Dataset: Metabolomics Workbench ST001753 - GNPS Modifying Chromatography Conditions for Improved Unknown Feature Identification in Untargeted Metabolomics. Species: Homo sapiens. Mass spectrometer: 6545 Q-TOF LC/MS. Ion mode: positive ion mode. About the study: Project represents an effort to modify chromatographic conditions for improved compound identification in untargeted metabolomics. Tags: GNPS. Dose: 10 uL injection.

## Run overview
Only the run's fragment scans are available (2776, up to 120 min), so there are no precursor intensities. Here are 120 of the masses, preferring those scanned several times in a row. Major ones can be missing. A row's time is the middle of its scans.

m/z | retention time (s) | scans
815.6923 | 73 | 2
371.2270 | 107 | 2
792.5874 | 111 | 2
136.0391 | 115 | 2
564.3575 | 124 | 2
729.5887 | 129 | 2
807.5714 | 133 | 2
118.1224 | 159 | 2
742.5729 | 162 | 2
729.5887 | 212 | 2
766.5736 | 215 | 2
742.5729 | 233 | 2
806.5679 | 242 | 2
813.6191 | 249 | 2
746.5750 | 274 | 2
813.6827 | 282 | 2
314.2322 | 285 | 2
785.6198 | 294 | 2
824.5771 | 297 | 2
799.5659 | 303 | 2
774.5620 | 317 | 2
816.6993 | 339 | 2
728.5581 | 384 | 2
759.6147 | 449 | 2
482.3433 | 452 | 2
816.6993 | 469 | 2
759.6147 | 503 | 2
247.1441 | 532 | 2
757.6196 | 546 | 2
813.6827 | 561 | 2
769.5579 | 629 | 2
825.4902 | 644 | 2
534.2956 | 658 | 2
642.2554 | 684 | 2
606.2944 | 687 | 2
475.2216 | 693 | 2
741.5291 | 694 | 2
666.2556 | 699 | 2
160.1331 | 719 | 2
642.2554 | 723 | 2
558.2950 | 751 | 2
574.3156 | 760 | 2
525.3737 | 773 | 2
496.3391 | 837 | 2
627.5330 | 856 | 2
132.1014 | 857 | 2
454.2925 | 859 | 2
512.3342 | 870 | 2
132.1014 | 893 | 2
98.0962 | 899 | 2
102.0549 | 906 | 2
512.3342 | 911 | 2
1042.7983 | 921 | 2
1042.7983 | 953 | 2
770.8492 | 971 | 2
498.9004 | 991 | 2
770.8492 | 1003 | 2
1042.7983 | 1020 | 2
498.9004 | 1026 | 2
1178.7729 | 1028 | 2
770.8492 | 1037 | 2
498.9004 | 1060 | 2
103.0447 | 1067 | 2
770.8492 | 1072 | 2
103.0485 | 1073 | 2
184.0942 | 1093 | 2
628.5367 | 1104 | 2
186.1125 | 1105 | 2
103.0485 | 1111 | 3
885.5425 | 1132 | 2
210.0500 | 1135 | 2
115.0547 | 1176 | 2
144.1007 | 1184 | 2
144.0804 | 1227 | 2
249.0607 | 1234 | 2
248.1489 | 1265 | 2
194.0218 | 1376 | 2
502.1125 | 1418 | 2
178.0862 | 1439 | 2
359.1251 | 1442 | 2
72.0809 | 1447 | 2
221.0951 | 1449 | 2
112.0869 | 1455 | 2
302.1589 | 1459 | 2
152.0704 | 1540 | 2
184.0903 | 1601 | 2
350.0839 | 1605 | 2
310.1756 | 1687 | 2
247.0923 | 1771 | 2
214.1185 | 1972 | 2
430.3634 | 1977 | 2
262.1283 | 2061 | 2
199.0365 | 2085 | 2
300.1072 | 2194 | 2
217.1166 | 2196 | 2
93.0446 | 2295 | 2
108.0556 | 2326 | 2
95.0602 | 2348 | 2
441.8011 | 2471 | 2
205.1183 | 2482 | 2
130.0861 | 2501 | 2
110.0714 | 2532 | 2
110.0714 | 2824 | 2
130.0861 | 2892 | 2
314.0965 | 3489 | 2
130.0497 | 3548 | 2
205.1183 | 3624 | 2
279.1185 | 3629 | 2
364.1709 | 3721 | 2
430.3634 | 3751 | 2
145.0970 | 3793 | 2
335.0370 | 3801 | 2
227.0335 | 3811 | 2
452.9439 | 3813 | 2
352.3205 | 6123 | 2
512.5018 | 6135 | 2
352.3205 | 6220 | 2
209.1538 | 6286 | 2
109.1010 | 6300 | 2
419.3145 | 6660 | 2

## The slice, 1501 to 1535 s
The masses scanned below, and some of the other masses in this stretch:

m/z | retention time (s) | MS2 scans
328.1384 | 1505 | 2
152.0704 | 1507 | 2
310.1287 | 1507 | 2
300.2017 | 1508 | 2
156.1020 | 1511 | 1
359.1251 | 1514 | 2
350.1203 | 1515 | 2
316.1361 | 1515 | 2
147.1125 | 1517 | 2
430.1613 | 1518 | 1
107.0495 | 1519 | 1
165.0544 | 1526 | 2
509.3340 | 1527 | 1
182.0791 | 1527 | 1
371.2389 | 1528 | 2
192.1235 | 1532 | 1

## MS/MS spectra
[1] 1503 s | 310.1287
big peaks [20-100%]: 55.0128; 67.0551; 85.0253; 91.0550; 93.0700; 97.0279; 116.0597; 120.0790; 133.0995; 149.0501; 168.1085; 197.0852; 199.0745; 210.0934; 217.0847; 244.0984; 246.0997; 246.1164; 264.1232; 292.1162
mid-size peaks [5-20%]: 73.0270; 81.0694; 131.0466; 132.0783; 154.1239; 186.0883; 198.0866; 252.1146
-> Best ion formula, uncertain: C15H20NO6+.

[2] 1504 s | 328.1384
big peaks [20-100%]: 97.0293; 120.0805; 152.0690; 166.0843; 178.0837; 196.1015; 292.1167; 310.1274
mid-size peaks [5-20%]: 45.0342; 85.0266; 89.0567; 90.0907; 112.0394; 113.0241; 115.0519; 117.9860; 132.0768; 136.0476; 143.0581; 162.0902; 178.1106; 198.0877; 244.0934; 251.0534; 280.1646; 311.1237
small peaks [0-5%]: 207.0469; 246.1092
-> C15H22NO7+; most likely C15H21NO7 as [M+H]+. No structure assigned.
Peak assignments: 45.0342 C2H5O+; 90.0907 C4H12NO+; 112.0394 C5H6NO2+; 113.0241 C5H5O3+; 120.0805 C8H10N+; 162.0902 C10H12NO+; 292.1167 C15H18NO5+ loss of 2 H2O; 310.1274 C15H20NO6+ loss of H2O

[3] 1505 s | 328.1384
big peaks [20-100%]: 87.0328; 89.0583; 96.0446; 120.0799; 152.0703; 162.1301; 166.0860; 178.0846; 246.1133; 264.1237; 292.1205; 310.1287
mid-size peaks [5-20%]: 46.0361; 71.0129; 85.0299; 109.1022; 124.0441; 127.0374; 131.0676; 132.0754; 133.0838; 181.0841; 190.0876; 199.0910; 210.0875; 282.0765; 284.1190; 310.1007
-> C15H22NO7+; most likely C15H21NO7 as [M+H]+. No structure assigned.

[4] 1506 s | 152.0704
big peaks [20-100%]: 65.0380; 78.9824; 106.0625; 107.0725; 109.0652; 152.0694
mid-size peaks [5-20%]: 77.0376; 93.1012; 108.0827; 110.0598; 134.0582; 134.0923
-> C8H10NO2+; most likely C8H9NO2 as [M+H]+. No structure assigned.
Peak assignments: 65.0380 C5H5+ loss of C3H5NO2; 77.0376 C6H5+ loss of C2H5NO2; 107.0725 C7H9N+•; 109.0652 C7H9O+ loss of HNCO; 110.0598 C6H8NO+ loss of C2H2O; 152.0694 C8H10NO2+ precursor
Candidates for C8H9NO2 [M+H]+, with the chance of each: 9% 6-isocyanato-4-methylhexa-1,4-dien-3-one, C=CC(=O)C(C)=CCN=C=O; 5% 2-(6-methyl-3-pyridinyl)acetic acid, Cc1ccc(CC(=O)O)cn1; 5% 2-(3-aminophenyl)acetic acid, Nc1cccc(CC(=O)O)c1; 81% none of these

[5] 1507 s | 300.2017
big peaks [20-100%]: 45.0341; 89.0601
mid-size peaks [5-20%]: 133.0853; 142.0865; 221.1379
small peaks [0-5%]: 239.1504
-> [M+NH4]+ of C12H26O7, probably Hexaethylene glycol, OCCOCCOCCOCCOCCOCCO.
Peak assignments: 45.0341 C2H5O+; 89.0601 C4H9O2+ (*CCOCCO); 133.0853 C6H13O3+ (*CCOCCOCCO); 221.1379 C10H21O5+ (*CCOCCOCCOCCOCCO)
Candidates for C12H26O7 [M+NH4]+, with the chance of each: 89% Hexaethylene glycol, OCCOCCOCCOCCOCCOCCO; 11% none of these

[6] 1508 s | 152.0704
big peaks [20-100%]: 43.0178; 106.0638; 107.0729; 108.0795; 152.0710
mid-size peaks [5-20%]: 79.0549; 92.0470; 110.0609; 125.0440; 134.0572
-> C8H10NO2+; most likely C8H9NO2 as [M+H]+. No structure assigned. This scan alone may not settle the call.
Peak assignments: 43.0178 C2H3O+; 79.0549 C6H7+ loss of C2H3NO2; 107.0729 C7H9N+•; 110.0609 C6H8NO+ loss of C2H2O; 152.0710 C8H10NO2+ precursor
Candidates for C8H9NO2 [M+H]+, with the chance of each: 8% 6-isocyanato-4-methylhexa-1,4-dien-3-one, C=CC(=O)C(C)=CCN=C=O; 5% 2-(6-methyl-3-pyridinyl)acetic acid, Cc1ccc(CC(=O)O)cn1; 4% 2-(3-aminophenyl)acetic acid, Nc1cccc(CC(=O)O)c1; 83% none of these

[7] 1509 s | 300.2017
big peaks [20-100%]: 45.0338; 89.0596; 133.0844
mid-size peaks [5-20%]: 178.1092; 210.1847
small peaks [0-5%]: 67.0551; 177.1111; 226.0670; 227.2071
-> Hexaethylene glycol, OCCOCCOCCOCCOCCOCCO; C12H26O7, [M+NH4]+. No standard was run.
Peak assignments: 45.0338 C2H5O+; 89.0596 C4H9O2+ (*CCOCCO)
Candidates for C12H26O7 [M+NH4]+, with the chance of each: 90% Hexaethylene glycol, OCCOCCOCCOCCOCCOCCO; 10% none of these

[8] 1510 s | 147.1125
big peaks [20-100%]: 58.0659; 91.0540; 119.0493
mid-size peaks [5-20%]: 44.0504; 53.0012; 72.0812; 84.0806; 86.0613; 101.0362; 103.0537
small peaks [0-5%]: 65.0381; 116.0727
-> Losses from the precursor: C2H5NO2 to 72.0812. Low-mass fragments fit 84.0806 C5H10N+, 72.0812 C4H10N+. No formula scored well. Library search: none.

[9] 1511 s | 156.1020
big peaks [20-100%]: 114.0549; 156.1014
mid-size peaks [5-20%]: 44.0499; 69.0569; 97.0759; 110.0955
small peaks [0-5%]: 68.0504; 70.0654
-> C8H14NO2+; most likely C8H13NO2 as [M+H]+. No structure assigned.
Peak assignments: 44.0499 C2H6N+; 70.0654 C4H8N+ loss of C4H6O2; 110.0955 C7H12N+ loss of CH2O2; 114.0549 C5H8NO2+ loss of C3H6; 156.1014 C8H14NO2+ precursor

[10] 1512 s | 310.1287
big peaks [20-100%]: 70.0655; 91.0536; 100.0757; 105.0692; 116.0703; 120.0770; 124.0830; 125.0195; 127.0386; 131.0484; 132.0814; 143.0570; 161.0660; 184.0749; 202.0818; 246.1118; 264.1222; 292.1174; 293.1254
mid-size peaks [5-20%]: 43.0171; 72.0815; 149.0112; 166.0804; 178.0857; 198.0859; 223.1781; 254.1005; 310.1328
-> C15H20NO6+; most likely C15H19NO6 as [M+H]+. No structure assigned.
Peak assignments: 43.0171 C2H3O+; 70.0655 C4H8N+; 72.0815 C4H10N+; 91.0536 C7H7+; 100.0757 C5H10NO+; 105.0692 C8H9+; 116.0703 C5H10NO2+; 127.0386 C6H7O3+; 131.0484 C9H7O+; 132.0814 C9H10N+; 178.0857 C10H12NO2+; 184.0749 C12H10NO+; 246.1118 C14H16NO3+ loss of CH2O2 + H2O; 264.1222 C14H18NO4+ loss of CH2O2; 292.1174 C15H18NO5+ loss of H2O; 293.1254 C15H19NO5+•
Candidates for C15H19NO6 [M+H]+, with the chance of each: 13% O=C(O)CCCC(NC(Cc1ccccc1)C(=O)O)C(=O)O (in silico); 8% O=C(CCC(O)C(=O)O)CNC(Cc1ccccc1)C(=O)O; 79% none of these

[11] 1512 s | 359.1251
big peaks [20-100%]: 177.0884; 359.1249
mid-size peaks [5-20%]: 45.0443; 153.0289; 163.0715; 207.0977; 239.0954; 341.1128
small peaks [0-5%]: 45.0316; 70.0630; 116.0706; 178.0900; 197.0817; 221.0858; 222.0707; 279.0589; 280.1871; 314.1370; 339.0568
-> Low-mass fragments fit 153.0289 C6H5N2O3+, 116.0706 C5H10NO2+. No formula scored well. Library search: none.

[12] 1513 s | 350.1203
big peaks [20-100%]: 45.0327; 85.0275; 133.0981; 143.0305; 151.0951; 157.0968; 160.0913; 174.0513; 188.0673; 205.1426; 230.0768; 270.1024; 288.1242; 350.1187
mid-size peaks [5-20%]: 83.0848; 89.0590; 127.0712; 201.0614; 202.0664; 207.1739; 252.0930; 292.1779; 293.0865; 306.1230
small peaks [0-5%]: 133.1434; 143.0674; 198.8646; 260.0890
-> Best ion formula, uncertain: C15H21NNaO7+.
Peak assignments: 45.0327 C2H5O+; 83.0848 C6H11+; 85.0275 C4H5O2+; 89.0590 C4H9O2+; 143.0305 C4H8NaO4+; 174.0513 C8H9NNaO2+; 188.0673 C9H11NNaO2+; 260.0890 C12H15NNaO4+ loss of C3H6O3; 293.0865 C12H16NNaO6+•; 350.1187 C15H21NNaO7+ precursor

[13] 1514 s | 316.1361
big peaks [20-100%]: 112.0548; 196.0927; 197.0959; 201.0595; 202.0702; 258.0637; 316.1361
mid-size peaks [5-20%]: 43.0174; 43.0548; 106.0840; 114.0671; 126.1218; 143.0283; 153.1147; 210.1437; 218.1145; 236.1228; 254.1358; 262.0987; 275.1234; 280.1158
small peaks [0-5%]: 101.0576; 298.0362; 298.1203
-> Best ion formula, uncertain: C12H23NNaO7+. This scan alone may not settle the call.

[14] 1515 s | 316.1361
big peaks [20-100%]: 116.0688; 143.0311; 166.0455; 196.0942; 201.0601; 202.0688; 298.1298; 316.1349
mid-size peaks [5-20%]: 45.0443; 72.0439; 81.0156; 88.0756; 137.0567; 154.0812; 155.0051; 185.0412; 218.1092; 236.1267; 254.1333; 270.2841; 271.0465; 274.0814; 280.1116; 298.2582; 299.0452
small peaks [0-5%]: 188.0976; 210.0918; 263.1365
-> Best ion formula, uncertain: C12H23NNaO7+.

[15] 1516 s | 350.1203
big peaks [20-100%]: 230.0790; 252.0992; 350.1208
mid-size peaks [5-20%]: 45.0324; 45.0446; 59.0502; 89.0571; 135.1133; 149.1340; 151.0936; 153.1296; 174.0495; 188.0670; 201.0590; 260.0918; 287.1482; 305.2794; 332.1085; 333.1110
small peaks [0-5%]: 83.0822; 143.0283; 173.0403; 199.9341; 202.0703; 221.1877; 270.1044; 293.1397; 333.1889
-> Best ion formula, uncertain: C15H21NNaO7+.

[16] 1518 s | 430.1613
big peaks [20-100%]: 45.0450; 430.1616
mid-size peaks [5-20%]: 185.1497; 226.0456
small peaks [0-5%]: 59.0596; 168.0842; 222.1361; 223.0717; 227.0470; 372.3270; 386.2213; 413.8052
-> Tentative formulas, best first: C16H29N3NaO7S+, score 0.26. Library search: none.

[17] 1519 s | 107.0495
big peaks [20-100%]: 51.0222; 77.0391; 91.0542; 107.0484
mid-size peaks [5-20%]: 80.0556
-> Losses from the precursor: CH2O to 77.0391. Low-mass fragments fit 91.0542 C7H7+, 77.0391 C6H5+, 51.0222 C4H3+. No formula scored well. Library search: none.

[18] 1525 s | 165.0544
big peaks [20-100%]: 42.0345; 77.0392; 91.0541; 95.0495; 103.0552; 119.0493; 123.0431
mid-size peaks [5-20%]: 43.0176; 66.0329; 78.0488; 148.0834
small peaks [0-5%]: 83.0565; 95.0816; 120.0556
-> Composition C9H9O3+; not identified further.
Peak assignments: 43.0176 C2H3O+; 77.0392 C6H5+ loss of C3H4O3; 91.0541 C7H7+ loss of C2H2O3; 95.0495 C6H7O+ loss of C3H2O2; 119.0493 C8H7O+ loss of CH2O2; 123.0431 C7H7O2+ loss of C2H2O

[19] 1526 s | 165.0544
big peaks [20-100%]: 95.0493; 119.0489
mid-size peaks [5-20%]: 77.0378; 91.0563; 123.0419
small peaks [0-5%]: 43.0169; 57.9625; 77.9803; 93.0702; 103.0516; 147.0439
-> Composition C9H9O3+; not identified further. This scan alone may not settle the call.
Peak assignments: 43.0169 C2H3O+; 77.0378 C6H5+ loss of C3H4O3; 93.0702 C7H9+ loss of C2O3; 95.0493 C6H7O+ loss of C3H2O2; 119.0489 C8H7O+ loss of CH2O2; 147.0439 C9H7O2+ loss of H2O

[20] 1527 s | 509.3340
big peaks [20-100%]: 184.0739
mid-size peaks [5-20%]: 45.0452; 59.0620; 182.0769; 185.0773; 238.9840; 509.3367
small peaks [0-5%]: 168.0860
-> Best ion formula, uncertain: C24H50N2O7P+.
Peak assignments: 184.0739 C5H15NO4P+; 509.3367 C24H50N2O7P+ precursor

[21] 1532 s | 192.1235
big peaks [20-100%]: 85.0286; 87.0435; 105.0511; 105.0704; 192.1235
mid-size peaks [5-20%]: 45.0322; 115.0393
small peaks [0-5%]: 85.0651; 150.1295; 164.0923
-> Low-mass fragments fit 87.0435 C4H7O2+. No formula scored well. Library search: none.

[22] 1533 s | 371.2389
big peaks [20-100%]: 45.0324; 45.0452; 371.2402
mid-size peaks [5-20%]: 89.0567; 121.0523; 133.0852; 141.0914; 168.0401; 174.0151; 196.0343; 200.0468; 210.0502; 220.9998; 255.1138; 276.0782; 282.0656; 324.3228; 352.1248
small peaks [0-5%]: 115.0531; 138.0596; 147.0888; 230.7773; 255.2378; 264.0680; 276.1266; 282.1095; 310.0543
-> Low-mass fragments fit 168.0401 C6H6N3O3+, 141.0914 C8H13O2+. No formula scored well. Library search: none.

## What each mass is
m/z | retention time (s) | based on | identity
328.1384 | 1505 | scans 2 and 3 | probably C15H21NO7 [M+H]+
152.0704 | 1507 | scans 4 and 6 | probably C8H9NO2 [M+H]+
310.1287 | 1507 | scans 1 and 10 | probably C15H19NO6 [M+H]+
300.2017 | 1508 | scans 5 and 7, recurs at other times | likely Hexaethylene glycol, C12H26O7 [M+NH4]+, usually a lab contaminant (perhaps background, or a peak's tail)
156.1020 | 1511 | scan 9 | probably C8H13NO2 [M+H]+
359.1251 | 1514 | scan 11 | unknown
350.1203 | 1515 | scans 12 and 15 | tentatively C15H21NNaO7+
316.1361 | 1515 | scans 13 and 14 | tentatively C12H23NNaO7+
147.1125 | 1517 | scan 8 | unknown
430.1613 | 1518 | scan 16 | unknown
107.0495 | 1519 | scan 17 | unknown
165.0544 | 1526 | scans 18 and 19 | C9H9O3+
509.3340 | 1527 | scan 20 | tentatively C24H50N2O7P+
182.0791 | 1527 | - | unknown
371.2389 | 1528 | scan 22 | unknown
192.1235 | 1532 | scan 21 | unknown